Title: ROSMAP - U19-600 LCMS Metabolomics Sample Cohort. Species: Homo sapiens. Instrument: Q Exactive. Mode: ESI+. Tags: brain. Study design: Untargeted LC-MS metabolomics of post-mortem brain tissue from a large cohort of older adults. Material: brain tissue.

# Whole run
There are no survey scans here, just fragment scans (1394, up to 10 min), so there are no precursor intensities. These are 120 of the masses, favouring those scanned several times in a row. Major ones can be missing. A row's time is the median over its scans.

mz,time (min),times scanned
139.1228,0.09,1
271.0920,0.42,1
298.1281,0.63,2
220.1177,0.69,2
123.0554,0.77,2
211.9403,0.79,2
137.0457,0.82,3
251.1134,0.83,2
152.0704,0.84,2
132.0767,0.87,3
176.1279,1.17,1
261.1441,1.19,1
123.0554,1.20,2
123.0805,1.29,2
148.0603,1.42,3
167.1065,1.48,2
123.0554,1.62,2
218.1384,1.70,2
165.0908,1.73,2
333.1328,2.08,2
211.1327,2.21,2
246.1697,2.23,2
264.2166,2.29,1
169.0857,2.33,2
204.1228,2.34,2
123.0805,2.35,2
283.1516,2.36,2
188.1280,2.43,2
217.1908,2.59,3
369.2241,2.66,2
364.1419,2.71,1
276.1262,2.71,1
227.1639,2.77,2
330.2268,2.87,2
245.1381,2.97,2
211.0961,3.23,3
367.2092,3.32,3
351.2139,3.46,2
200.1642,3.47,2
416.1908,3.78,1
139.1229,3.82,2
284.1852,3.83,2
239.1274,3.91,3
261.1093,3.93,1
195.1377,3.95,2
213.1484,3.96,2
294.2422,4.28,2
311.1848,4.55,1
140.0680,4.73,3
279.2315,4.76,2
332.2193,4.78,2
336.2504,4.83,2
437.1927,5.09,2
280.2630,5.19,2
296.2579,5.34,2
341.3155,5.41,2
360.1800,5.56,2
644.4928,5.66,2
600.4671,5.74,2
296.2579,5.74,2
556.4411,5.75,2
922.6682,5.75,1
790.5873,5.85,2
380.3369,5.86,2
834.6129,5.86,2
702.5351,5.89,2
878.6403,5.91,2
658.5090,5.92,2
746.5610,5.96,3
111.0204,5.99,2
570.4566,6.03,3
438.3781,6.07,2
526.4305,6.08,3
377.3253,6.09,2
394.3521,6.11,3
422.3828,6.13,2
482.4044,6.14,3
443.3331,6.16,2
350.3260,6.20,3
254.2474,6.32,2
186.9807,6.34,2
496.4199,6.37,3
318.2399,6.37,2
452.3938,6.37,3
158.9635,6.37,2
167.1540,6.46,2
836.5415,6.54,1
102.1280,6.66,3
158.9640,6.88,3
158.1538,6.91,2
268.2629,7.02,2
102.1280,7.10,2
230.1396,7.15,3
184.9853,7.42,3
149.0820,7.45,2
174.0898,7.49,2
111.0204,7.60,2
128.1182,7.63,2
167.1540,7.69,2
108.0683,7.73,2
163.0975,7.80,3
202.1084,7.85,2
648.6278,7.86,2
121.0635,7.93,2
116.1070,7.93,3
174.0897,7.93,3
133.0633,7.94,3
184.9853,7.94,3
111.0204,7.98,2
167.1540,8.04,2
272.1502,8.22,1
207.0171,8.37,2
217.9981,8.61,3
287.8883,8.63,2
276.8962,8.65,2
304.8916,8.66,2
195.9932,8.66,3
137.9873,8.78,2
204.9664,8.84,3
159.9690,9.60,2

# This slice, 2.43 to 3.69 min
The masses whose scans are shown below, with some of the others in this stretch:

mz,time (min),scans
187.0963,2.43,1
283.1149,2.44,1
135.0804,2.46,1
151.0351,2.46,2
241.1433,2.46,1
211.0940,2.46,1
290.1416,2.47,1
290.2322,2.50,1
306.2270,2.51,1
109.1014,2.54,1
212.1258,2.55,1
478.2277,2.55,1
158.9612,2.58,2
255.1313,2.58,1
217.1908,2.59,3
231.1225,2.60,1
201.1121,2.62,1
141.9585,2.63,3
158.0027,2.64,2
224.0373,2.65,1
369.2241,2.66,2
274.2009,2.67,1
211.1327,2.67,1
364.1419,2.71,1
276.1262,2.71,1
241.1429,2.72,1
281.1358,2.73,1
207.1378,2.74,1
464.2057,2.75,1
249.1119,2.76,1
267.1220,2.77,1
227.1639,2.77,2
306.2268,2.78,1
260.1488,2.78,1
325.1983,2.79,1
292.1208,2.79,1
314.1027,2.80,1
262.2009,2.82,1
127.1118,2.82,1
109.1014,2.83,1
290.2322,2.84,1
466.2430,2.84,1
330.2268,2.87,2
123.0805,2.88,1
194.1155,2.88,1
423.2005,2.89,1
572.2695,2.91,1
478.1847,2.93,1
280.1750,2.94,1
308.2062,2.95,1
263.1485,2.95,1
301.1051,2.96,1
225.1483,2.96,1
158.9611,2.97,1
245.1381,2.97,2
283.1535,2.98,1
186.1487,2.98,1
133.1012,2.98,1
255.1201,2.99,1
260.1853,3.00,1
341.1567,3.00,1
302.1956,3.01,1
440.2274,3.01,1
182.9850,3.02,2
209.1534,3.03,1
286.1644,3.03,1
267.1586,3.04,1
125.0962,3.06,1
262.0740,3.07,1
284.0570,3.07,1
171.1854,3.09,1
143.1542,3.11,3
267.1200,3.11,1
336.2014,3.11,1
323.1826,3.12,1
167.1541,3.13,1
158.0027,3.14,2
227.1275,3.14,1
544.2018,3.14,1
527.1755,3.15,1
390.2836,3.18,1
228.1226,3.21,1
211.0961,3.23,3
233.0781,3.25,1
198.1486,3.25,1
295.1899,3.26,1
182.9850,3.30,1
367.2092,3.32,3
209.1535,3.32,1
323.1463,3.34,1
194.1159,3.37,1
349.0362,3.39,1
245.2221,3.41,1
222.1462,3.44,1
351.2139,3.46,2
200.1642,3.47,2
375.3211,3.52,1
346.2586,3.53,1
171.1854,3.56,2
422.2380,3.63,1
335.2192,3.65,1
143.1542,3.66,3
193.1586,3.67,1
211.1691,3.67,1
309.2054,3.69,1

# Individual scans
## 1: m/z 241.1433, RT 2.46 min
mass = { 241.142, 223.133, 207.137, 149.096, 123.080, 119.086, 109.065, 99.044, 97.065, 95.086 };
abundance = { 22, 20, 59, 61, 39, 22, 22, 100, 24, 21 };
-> Likely formula C13H20O4 ([M+H]+, ion C13H21O4+). Estimated probability 0.81.
Peak formulas, by exact mass: 241.142 = C13H21O4+ (precursor); 223.133 = C13H19O3+; 149.096 = C10H13O+; 123.080 = C8H11O+; 119.086 = C9H11+; 109.065 = C7H9O+; 99.044 = C5H7O2+; 97.065 = C6H9O+; 95.086 = C7H11+

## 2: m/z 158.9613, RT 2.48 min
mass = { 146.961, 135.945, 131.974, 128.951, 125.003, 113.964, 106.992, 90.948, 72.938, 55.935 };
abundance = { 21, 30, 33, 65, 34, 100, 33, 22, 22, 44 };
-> Reads as inorganic or metal-containing ion. Estimated probability 0.80.

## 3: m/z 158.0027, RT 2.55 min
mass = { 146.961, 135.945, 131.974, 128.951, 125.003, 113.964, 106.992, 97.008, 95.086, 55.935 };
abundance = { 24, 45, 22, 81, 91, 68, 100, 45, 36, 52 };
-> Probably not a sample metabolite as such: iron adduct ion, FeC5H10O2+. Estimated probability 0.97.

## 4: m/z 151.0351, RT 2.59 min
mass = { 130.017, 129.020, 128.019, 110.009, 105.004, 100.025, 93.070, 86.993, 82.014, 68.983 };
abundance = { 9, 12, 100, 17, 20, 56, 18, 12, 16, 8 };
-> Probably not a sample metabolite as such: magnesium adduct ion, MgC5H7N2O2+. Estimated probability 0.79.

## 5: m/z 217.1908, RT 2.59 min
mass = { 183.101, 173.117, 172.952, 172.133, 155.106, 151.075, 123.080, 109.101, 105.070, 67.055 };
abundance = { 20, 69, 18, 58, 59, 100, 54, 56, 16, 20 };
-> Best ion formula, uncertain: C11H25N2O2+. This ion alone may not settle the call. Some main peaks are unassigned, so the spectrum may be mixed.

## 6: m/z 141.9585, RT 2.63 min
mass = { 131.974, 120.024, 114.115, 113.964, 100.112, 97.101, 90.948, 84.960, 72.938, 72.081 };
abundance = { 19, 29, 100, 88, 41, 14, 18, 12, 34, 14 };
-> Reads as inorganic or metal-containing ion. Estimated probability 0.80.

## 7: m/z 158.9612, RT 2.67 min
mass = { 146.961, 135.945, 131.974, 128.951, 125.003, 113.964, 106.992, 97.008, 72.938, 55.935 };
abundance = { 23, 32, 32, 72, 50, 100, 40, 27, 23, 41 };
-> Reads as inorganic or metal-containing ion. Estimated probability 0.80.

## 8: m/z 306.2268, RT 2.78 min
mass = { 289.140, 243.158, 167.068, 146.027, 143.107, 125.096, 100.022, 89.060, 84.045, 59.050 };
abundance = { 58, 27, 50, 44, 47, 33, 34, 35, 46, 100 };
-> Best ion formula, uncertain: C15H32NO5+. A better scan would help confirm this. Estimated probability 0.83.
Peak formulas, by exact mass: 143.107 = C8H15O2+; 125.096 = C8H13O+; 89.060 = C4H9O2+; 84.045 = C4H6NO+; 59.050 = C3H7O+

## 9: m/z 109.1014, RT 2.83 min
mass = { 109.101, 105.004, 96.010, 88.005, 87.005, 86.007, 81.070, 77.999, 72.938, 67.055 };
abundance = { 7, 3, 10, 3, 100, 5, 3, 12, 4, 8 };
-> The ion is C8H13+. A better scan would help confirm this. Some main peaks are unassigned, so the spectrum may be mixed.

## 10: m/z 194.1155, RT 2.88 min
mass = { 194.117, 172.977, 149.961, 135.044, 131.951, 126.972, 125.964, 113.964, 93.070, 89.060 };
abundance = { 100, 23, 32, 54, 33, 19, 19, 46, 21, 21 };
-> Reads as inorganic or metal-containing ion. A better scan would help confirm this. Estimated probability 0.78.

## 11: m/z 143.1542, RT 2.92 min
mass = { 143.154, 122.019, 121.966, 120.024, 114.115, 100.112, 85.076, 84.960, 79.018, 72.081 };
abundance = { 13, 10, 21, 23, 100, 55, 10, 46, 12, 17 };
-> Likely formula C8H18N2 ([M+H]+, ion C8H19N2+). Estimated probability 0.73.
Peak formulas, by exact mass: 143.154 = C8H19N2+ (precursor); 100.112 = C6H14N+; 85.076 = C4H9N2+; 72.081 = C4H10N+

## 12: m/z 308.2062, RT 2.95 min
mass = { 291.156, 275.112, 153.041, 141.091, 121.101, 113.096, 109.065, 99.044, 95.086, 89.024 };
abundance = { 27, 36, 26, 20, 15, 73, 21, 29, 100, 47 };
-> Likely formula C14H26O6 ([M+NH4]+, ion C14H30NO6+). Estimated probability 0.72.
Peak formulas, by exact mass: 141.091 = C8H13O2+; 121.101 = C9H13+; 113.096 = C7H13O+; 109.065 = C7H9O+; 99.044 = C5H7O2+; 95.086 = C7H11+; 89.024 = C3H5O3+

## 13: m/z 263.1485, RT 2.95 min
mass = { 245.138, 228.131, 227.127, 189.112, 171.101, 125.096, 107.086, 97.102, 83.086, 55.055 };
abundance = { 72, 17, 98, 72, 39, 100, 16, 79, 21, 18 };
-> Tentative: MG 9:1;O2 (C12H22O6, [M+H]+).
Peak formulas, by exact mass: 245.138 = C12H21O5+; 227.127 = C12H19O4+; 189.112 = C9H17O4+; 171.101 = C9H15O3+; 125.096 = C8H13O+; 107.086 = C8H11+; 97.102 = C7H13+; 83.086 = C6H11+; 55.055 = C4H7+

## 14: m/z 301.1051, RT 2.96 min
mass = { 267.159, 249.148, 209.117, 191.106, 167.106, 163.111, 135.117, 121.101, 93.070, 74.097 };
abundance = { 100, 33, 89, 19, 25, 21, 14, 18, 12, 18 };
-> Elutes with scan 13, and the two masses fit one molecule, C12H22O6, as [M+H]+ there and [M+K]+ here. From this scan alone: By mass alone: 163.111 C11H15O+, 135.117 C10H15+, 121.101 C9H13+, 93.070 C7H9+. No confident formula. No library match.

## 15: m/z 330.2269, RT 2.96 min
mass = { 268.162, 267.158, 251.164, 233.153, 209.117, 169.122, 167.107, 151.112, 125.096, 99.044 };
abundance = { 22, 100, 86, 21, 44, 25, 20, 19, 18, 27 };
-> Likely formula C17H28O5 ([M+NH4]+, ion C17H32NO5+). Estimated probability 0.84.
Candidates for C17H28O5 [M+NH4]+, with the chance of each: Arteether, CCOC1OC2OC3(C)CCC4C(C)CCC(C1C)C24OO3 0.23; none of these 0.77
Peak formulas, by exact mass: 267.158 = C15H23O4+; 251.164 = C15H23O3+; 233.153 = C15H21O2+; 169.122 = C10H17O2+; 167.107 = C10H15O2+; 151.112 = C10H15O+; 125.096 = C8H13O+; 99.044 = C5H7O2+

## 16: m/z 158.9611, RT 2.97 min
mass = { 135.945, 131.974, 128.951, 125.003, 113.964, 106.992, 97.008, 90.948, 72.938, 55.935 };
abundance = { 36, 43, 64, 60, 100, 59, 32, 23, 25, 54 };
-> Reads as inorganic or metal-containing ion. Estimated probability 0.80.

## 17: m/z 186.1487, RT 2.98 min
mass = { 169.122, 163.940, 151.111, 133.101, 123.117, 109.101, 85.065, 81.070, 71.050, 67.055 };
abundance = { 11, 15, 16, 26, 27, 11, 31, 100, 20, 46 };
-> Likely formula C10H16O2 ([M+NH4]+, ion C10H20NO2+). Estimated probability 0.80.
Peak formulas, by exact mass: 169.122 = C10H17O2+; 151.111 = C10H15O+; 133.101 = C10H13+; 123.117 = C9H15+; 109.101 = C8H13+; 85.065 = C5H9O+; 81.070 = C6H9+; 71.050 = C4H7O+; 67.055 = C5H7+

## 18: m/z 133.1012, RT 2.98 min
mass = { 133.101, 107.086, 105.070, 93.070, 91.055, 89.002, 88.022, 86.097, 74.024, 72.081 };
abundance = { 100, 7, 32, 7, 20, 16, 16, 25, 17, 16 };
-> Precursor loses C2H4 to 105.070, C3H6 to 91.055. By mass alone: 107.086 C8H11+, 105.070 C8H9+, 93.070 C7H9+, 91.055 C7H7+. Commonly read as 91.055 (benzyl or tropylium), though other structures fit. No confident formula. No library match.

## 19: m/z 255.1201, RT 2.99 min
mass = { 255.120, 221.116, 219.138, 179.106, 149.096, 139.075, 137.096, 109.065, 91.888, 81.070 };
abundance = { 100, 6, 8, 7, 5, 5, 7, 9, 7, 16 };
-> Likely formula C11H20O5 ([M+Na]+, ion C11H20NaO5+). A better scan would help confirm this. Estimated probability 0.75.
Peak formulas, by exact mass: 255.120 = C11H20NaO5+ (precursor); 179.106 = C11H15O2+; 149.096 = C10H13O+; 139.075 = C8H11O2+; 137.096 = C9H13O+; 109.065 = C7H9O+; 81.070 = C6H9+

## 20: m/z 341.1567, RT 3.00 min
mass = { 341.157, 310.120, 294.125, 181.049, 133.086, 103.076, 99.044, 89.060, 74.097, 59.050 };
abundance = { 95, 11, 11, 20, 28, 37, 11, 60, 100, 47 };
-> Likely formula C15H26O7 ([M+Na]+, ion C15H26NaO7+). This ion alone may not settle the call. Estimated probability 0.89.
Peak formulas, by exact mass: 341.157 = C15H26NaO7+ (precursor); 181.049 = C9H9O4+; 133.086 = C6H13O3+; 103.076 = C5H11O2+; 99.044 = C5H7O2+; 89.060 = C4H9O2+; 59.050 = C3H7O+

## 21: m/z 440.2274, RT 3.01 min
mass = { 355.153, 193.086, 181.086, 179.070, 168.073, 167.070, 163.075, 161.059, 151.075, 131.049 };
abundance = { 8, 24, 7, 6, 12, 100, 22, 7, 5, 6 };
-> Tentatively 5,5'-Dimethoxysecoisolariciresinol, COc1cc(CC(CO)C(CO)Cc2cc(OC)c(O)c(OC)c2)cc(OC)c1O (C22H30O8, [M+NH4]+). Estimated probability 0.53.
Candidates for C22H30O8 [M+NH4]+, with the chance of each: 5,5'-Dimethoxysecoisolariciresinol, COc1cc(CC(CO)C(CO)Cc2cc(OC)c(O)c(OC)c2)cc(OC)c1O 0.53; none of these 0.47
Peak formulas, by exact mass: 193.086 = C11H13O3+; 181.086 = C10H13O3+; 179.070 = C10H11O3+; 167.070 = C9H11O3+; 163.075 = C10H11O2+; 161.059 = C10H9O2+; 151.075 = C9H11O2+; 131.049 = C9H7O+

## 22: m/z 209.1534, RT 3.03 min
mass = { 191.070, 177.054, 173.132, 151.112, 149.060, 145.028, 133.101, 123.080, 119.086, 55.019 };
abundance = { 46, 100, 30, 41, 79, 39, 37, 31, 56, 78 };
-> The ion is C13H21O2+. Estimated probability 1.00.
Peak formulas, by exact mass: 173.132 = C13H17+; 151.112 = C10H15O+; 133.101 = C10H13+; 123.080 = C8H11O+; 119.086 = C9H11+; 55.019 = C3H3O+

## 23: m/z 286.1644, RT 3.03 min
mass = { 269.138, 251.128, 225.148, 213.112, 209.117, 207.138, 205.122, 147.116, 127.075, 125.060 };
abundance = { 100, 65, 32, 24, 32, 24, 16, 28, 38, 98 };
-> Likely formula C14H20O5 ([M+NH4]+, ion C14H24NO5+). Estimated probability 0.97.
Peak formulas, by exact mass: 251.128 = C14H19O4+; 225.148 = C13H21O3+; 213.112 = C11H17O4+; 209.117 = C12H17O3+; 207.138 = C13H19O2+; 205.122 = C13H17O2+; 147.116 = C11H15+; 127.075 = C7H11O2+; 125.060 = C7H9O2+

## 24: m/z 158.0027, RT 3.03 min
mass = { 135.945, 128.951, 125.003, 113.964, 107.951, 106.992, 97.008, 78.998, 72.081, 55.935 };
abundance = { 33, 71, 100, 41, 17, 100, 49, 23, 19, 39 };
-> Probably not a sample metabolite as such: iron adduct ion, FeC5H10O2+. A better scan would help confirm this. Estimated probability 0.95.

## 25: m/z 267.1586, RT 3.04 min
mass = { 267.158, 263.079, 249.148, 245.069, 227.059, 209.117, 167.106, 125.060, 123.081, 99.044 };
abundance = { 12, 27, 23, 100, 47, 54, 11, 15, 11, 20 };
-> The ion is C15H23O4+. Some main peaks are unassigned, so the spectrum may be mixed.

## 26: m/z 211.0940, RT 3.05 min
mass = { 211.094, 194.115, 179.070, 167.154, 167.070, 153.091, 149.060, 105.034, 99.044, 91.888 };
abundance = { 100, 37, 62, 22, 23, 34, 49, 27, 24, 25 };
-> Best ion formula, uncertain: C9H16NaO4+. A better scan would help confirm this.

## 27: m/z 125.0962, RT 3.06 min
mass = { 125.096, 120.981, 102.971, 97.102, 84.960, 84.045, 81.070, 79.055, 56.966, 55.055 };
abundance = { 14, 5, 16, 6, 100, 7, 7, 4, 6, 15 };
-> Likely formula C8H12O ([M+H]+, ion C8H13O+). Some main peaks are unassigned, so the spectrum may be mixed.

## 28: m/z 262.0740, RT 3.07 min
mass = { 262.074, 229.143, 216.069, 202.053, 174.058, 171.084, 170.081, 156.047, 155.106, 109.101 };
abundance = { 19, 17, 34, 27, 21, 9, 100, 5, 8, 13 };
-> The ion is C10H16NO5S+. A better scan would help confirm this. Estimated probability 0.95.
Peak formulas, by exact mass: 262.074 = C10H16NO5S+ (precursor); 216.069 = C9H14NO3S+; 202.053 = C8H12NO3S+; 174.058 = C7H12NO2S+; 170.081 = C8H12NO3+; 156.047 = C7H10NOS+; 155.106 = C9H15O2+; 109.101 = C8H13+

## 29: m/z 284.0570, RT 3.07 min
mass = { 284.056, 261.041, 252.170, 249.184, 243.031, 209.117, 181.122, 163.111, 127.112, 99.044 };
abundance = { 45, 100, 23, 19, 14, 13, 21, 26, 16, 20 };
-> Best ion formula, uncertain: C10H15NNaO5S+. This ion alone may not settle the call. Some main peaks are unassigned, so the spectrum may be mixed.

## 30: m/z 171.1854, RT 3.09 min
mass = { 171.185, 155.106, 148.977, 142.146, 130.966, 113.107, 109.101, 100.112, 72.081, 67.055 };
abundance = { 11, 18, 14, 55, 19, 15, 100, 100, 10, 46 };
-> Likely formula C10H22N2 ([M+H]+, ion C10H23N2+). Estimated probability 0.84.
Peak formulas, by exact mass: 171.185 = C10H23N2+ (precursor); 113.107 = C6H13N2+; 100.112 = C6H14N+; 72.081 = C4H10N+; 67.055 = C5H7+

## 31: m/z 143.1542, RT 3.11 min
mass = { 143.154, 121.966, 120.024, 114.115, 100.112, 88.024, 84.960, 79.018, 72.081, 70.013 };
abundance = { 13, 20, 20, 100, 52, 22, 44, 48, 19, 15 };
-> Likely formula C8H18N2 ([M+H]+, ion C8H19N2+). Estimated probability 0.81.
Peak formulas, by exact mass: 143.154 = C8H19N2+ (precursor); 100.112 = C6H14N+; 72.081 = C4H10N+

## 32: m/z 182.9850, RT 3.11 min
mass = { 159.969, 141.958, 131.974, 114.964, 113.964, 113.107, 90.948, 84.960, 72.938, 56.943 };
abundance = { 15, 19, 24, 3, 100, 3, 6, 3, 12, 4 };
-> Reads as inorganic or metal-containing ion. Estimated probability 0.80.

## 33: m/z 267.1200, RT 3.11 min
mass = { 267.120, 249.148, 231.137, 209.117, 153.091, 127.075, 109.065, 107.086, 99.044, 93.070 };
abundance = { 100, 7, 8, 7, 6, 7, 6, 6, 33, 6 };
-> Best ion formula, uncertain: C12H20NaO5+. Estimated probability 0.56.
Peak formulas, by exact mass: 267.120 = C12H20NaO5+ (precursor); 209.117 = C12H17O3+; 153.091 = C9H13O2+; 127.075 = C7H11O2+; 109.065 = C7H9O+; 107.086 = C8H11+; 99.044 = C5H7O2+; 93.070 = C7H9+

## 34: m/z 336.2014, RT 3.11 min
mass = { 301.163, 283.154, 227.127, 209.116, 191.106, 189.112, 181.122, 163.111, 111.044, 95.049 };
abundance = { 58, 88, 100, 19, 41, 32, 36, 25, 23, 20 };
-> A weak lead: MG 12:2;O3, C15H26O7, [M+NH4]+. Estimated probability 0.71.
Peak formulas, by exact mass: 283.154 = C15H23O5+; 227.127 = C12H19O4+; 209.116 = C12H17O3+; 191.106 = C12H15O2+; 189.112 = C9H17O4+; 181.122 = C11H17O2+; 163.111 = C11H15O+; 111.044 = C6H7O2+; 95.049 = C6H7O+

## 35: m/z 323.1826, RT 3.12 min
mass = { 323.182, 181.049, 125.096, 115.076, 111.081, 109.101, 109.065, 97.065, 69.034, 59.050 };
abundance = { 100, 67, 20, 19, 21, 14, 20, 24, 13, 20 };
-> Best ion formula, uncertain: C16H28NaO5+. This ion alone may not settle the call. Estimated probability 0.70.
Peak formulas, by exact mass: 323.182 = C16H28NaO5+ (precursor); 125.096 = C8H13O+; 115.076 = C6H11O2+; 111.081 = C7H11O+; 109.101 = C8H13+; 109.065 = C7H9O+; 97.065 = C6H9O+; 69.034 = C4H5O+; 59.050 = C3H7O+

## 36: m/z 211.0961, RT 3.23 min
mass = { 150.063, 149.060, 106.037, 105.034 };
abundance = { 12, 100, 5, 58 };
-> Likely 2-(2-Hydroxyethoxy)ethyl benzoate, O=C(OCCOCCO)c1ccccc1 (C11H14O4, [M+H]+). Estimated probability 0.76.
Candidates for C11H14O4 [M+H]+, with the chance of each: 2-(2-Hydroxyethoxy)ethyl benzoate, O=C(OCCOCCO)c1ccccc1 0.76; none of these 0.24
Peak formulas, by exact mass: 149.060 = C9H9O2+ (piece *CCOC(=O)c1ccccc1); 105.034 = C7H5O+ benzoyl

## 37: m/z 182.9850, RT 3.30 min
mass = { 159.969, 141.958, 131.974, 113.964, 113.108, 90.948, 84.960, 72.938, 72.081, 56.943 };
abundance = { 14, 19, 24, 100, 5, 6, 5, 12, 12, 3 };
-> Reads as inorganic or metal-containing ion. Estimated probability 0.80.

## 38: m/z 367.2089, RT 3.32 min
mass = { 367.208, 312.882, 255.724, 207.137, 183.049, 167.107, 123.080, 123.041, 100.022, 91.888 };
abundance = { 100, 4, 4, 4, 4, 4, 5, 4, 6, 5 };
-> Best ion formula, uncertain: C18H32NaO6+. A better scan would help confirm this.

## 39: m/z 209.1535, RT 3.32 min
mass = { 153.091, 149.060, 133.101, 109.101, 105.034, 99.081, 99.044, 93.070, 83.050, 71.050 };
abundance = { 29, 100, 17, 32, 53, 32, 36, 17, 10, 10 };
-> Likely formula C13H20O2 ([M+H]+, ion C13H21O2+). Estimated probability 0.87.
Peak formulas, by exact mass: 153.091 = C9H13O2+; 133.101 = C10H13+; 109.101 = C8H13+; 105.034 = C7H5O+; 99.081 = C6H11O+; 99.044 = C5H7O2+; 93.070 = C7H9+; 83.050 = C5H7O+; 71.050 = C4H7O+

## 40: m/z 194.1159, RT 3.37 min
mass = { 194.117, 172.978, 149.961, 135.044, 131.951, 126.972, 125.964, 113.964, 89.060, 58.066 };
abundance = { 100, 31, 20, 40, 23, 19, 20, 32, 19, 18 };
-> Reads as inorganic or metal-containing ion. A better scan would help confirm this. Estimated probability 0.65.

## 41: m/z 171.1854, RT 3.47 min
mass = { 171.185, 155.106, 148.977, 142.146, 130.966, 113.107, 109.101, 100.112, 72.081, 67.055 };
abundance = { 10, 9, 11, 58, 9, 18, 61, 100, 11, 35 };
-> Likely formula C10H22N2 ([M+H]+, ion C10H23N2+). Estimated probability 0.85.
Peak formulas, by exact mass: 171.185 = C10H23N2+ (precursor); 113.107 = C6H13N2+; 100.112 = C6H14N+; 72.081 = C4H10N+; 67.055 = C5H7+

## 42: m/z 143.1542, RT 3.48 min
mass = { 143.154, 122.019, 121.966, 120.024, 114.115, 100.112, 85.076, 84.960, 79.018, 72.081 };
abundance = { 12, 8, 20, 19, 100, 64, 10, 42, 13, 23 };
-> Likely formula C8H18N2 ([M+H]+, ion C8H19N2+). Estimated probability 0.74.
Peak formulas, by exact mass: 143.154 = C8H19N2+ (precursor); 100.112 = C6H14N+; 85.076 = C4H9N2+; 72.081 = C4H10N+

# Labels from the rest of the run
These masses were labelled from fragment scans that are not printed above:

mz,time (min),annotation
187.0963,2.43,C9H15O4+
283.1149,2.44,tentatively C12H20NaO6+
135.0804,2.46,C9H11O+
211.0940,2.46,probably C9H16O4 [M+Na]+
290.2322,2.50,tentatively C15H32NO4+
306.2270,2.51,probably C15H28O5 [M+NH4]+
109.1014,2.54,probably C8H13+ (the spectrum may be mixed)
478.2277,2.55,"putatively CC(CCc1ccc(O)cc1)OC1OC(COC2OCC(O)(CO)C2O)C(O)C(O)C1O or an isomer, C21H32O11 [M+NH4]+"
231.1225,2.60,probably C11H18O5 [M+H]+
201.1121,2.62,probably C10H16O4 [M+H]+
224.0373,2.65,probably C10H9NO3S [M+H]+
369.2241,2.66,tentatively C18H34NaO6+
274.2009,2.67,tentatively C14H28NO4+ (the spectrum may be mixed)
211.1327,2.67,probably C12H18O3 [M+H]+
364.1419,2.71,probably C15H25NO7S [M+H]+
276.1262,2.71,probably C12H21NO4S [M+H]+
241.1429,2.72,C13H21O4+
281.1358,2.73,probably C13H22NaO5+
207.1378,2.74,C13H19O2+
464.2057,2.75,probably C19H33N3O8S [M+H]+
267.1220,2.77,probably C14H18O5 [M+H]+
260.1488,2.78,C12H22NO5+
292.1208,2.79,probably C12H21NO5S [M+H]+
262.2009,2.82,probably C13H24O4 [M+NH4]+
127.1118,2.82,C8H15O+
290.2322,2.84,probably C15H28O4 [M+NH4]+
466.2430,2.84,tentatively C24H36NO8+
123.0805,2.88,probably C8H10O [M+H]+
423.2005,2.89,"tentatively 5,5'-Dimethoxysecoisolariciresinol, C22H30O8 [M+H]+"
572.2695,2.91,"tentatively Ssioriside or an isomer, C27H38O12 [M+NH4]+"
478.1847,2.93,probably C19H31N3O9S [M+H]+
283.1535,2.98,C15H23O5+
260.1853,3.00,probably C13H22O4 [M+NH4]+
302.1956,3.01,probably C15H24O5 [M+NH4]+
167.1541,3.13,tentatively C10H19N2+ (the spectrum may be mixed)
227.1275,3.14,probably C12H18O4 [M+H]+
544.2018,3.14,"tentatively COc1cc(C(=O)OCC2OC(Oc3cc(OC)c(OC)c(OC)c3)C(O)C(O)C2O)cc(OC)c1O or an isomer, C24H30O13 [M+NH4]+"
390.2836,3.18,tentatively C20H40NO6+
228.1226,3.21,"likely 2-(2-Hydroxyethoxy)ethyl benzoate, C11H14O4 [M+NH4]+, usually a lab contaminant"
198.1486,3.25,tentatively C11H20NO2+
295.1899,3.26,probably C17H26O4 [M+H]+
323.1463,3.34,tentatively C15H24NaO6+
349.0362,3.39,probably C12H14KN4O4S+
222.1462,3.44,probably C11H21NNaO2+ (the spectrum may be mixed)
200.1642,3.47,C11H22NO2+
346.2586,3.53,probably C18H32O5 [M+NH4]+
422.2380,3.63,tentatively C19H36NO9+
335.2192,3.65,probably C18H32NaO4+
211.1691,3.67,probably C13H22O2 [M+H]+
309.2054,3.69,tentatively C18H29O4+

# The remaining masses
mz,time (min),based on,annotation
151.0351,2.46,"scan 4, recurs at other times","probably a magnesium adduct ion (perhaps background, or a peak's tail)"
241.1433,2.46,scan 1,probably C13H20O4 [M+H]+
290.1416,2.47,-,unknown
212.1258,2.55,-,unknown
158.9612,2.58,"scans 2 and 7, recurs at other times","probably an inorganic or metal-containing ion (perhaps background, or a peak's tail)"
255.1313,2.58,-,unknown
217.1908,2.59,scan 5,tentatively C11H25N2O2+ (the spectrum may be mixed)
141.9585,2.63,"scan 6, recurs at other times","probably an inorganic or metal-containing ion (perhaps background, or a peak's tail)"
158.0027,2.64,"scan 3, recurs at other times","probably an iron adduct ion (perhaps background, or a peak's tail)"
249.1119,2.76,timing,probably [M+H-H2O]+ of the molecule that gives 267.1220 (C14H18O5)
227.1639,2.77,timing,probably [M+H-H2O]+ of the molecule that gives 262.2009 (C13H24O4)
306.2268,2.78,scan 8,tentatively C15H32NO5+
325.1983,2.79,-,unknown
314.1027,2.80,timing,probably [M+Na]+ of the molecule that gives 292.1208 (C12H21NO5S)
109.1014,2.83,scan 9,probably C8H13+ (the spectrum may be mixed)
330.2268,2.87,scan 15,probably C17H28O5 [M+NH4]+
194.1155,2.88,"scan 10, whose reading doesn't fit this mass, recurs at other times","unknown (perhaps background, or a peak's tail)"
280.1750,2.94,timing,probably [M+NH4]+ of the molecule that gives 263.1485 (tentatively MG 9:1;O2 or an isomer)
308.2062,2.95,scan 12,probably C14H26O6 [M+NH4]+
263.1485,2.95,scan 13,"tentatively MG 9:1;O2 or an isomer, C12H22O6 [M+H]+"
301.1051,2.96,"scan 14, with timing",probably [M+K]+ of the molecule that gives 263.1485 (tentatively MG 9:1;O2 or an isomer)
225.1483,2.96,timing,probably [M+H-H2O]+ of the molecule that gives 260.1853 (C13H22O4)
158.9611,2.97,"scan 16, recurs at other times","probably an inorganic or metal-containing ion (perhaps background, or a peak's tail)"
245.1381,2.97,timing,probably [M+H-H2O]+ of the molecule that gives 263.1485 (tentatively MG 9:1;O2 or an isomer)
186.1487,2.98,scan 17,probably C10H16O2 [M+NH4]+
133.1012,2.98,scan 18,unknown
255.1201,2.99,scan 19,probably C11H20O5 [M+Na]+
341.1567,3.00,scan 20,probably C15H26O7 [M+Na]+
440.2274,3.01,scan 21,"tentatively 5,5'-Dimethoxysecoisolariciresinol, C22H30O8 [M+NH4]+"
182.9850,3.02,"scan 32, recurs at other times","probably an inorganic or metal-containing ion (perhaps background, or a peak's tail)"
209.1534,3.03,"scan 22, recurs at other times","C13H21O2+ (perhaps background, or a peak's tail)"
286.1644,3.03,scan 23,probably C14H20O5 [M+NH4]+
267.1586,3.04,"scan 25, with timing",probably [M+H-H2O]+ of the molecule that gives 302.1956 (C15H24O5)
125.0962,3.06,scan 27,probably C8H12O [M+H]+ (the spectrum may be mixed)
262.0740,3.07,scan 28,probably C10H16NO5S+
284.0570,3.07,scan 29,tentatively C10H15NNaO5S+ (the spectrum may be mixed)
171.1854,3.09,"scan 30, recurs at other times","probably C10H22N2 [M+H]+ (perhaps background, or a peak's tail)"
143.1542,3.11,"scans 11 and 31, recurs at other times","probably C8H18N2 [M+H]+ (perhaps background, or a peak's tail)"
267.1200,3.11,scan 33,tentatively C12H20NaO5+
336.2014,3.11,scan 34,"tentatively MG 12:2;O3, C15H26O7 [M+NH4]+"
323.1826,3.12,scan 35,tentatively C16H28NaO5+
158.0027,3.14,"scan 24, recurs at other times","probably an iron adduct ion (perhaps background, or a peak's tail)"
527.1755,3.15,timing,probably [M+H]+ of the molecule that gives 544.2018 (C24H30O13)
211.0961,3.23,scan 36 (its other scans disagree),"likely 2-(2-Hydroxyethoxy)ethyl benzoate, C11H14O4 [M+H]+, usually a lab contaminant"
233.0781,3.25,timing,"probably [M+Na]+ of the molecule that gives 211.0961 (likely 2-(2-Hydroxyethoxy)ethyl benzoate), usually a lab contaminant"
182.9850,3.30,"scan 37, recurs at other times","probably an inorganic or metal-containing ion (perhaps background, or a peak's tail)"
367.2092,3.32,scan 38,tentatively C18H32NaO6+
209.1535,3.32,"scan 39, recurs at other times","probably C13H20O2 [M+H]+ (perhaps background, or a peak's tail)"
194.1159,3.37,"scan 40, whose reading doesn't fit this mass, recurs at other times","unknown (perhaps background, or a peak's tail)"
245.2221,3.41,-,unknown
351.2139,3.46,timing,probably [M+Na]+ of the molecule that gives 346.2586 (C18H32O5)
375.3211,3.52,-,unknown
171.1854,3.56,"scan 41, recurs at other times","probably C10H22N2 [M+H]+ (perhaps background, or a peak's tail)"
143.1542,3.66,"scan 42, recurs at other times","probably C8H18N2 [M+H]+ (perhaps background, or a peak's tail)"
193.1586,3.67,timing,probably [M+H-H2O]+ of the molecule that gives 211.1691 (C13H22O2)

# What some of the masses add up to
- At 2.77 min, 2 masses probably come from one molecule, C14H18O5: 267.1220 [M+H]+ and 249.1119 [M+H-H2O]+.
- At 2.79 min, 2 masses probably come from one molecule, C12H21NO5S: 292.1208 [M+H]+ and 314.1027 [M+Na]+.
- At 2.82 min, 2 masses probably come from one molecule, C13H24O4: 262.2009 [M+NH4]+ and 227.1639 [M+H-H2O]+.
- At 2.95 min, 4 masses probably come from one molecule, tentatively MG 9:1;O2 or an isomer (C12H22O6): 263.1485 [M+H]+, 280.1750 [M+NH4]+, 301.1051 [M+K]+ and 245.1381 [M+H-H2O]+.
- At 3.00 min, 2 masses probably come from one molecule, C13H22O4: 260.1853 [M+NH4]+ and 225.1483 [M+H-H2O]+.
- At 3.01 min, 2 masses probably come from one molecule, C15H24O5: 302.1956 [M+NH4]+ and 267.1586 [M+H-H2O]+.
- At 3.14 min, 2 masses probably come from one molecule, tentatively COc1cc(C(=O)OCC2OC(Oc3cc(OC)c(OC)c(OC)c3)C(O)C(O)C2O)cc(OC)c1O or an isomer (C24H30O13): 544.2018 [M+NH4]+ and 527.1755 [M+H]+.
- At 3.23 min, 2 masses probably come from one molecule, likely 2-(2-Hydroxyethoxy)ethyl benzoate (C11H14O4), usually a lab contaminant: 211.0961 [M+H]+ and 233.0781 [M+Na]+.
- At 3.53 min, 2 masses probably come from one molecule, C18H32O5: 346.2586 [M+NH4]+ and 351.2139 [M+Na]+.
- At 3.67 min, 2 masses probably come from one molecule, C13H22O2: 211.1691 [M+H]+ and 193.1586 [M+H-H2O]+.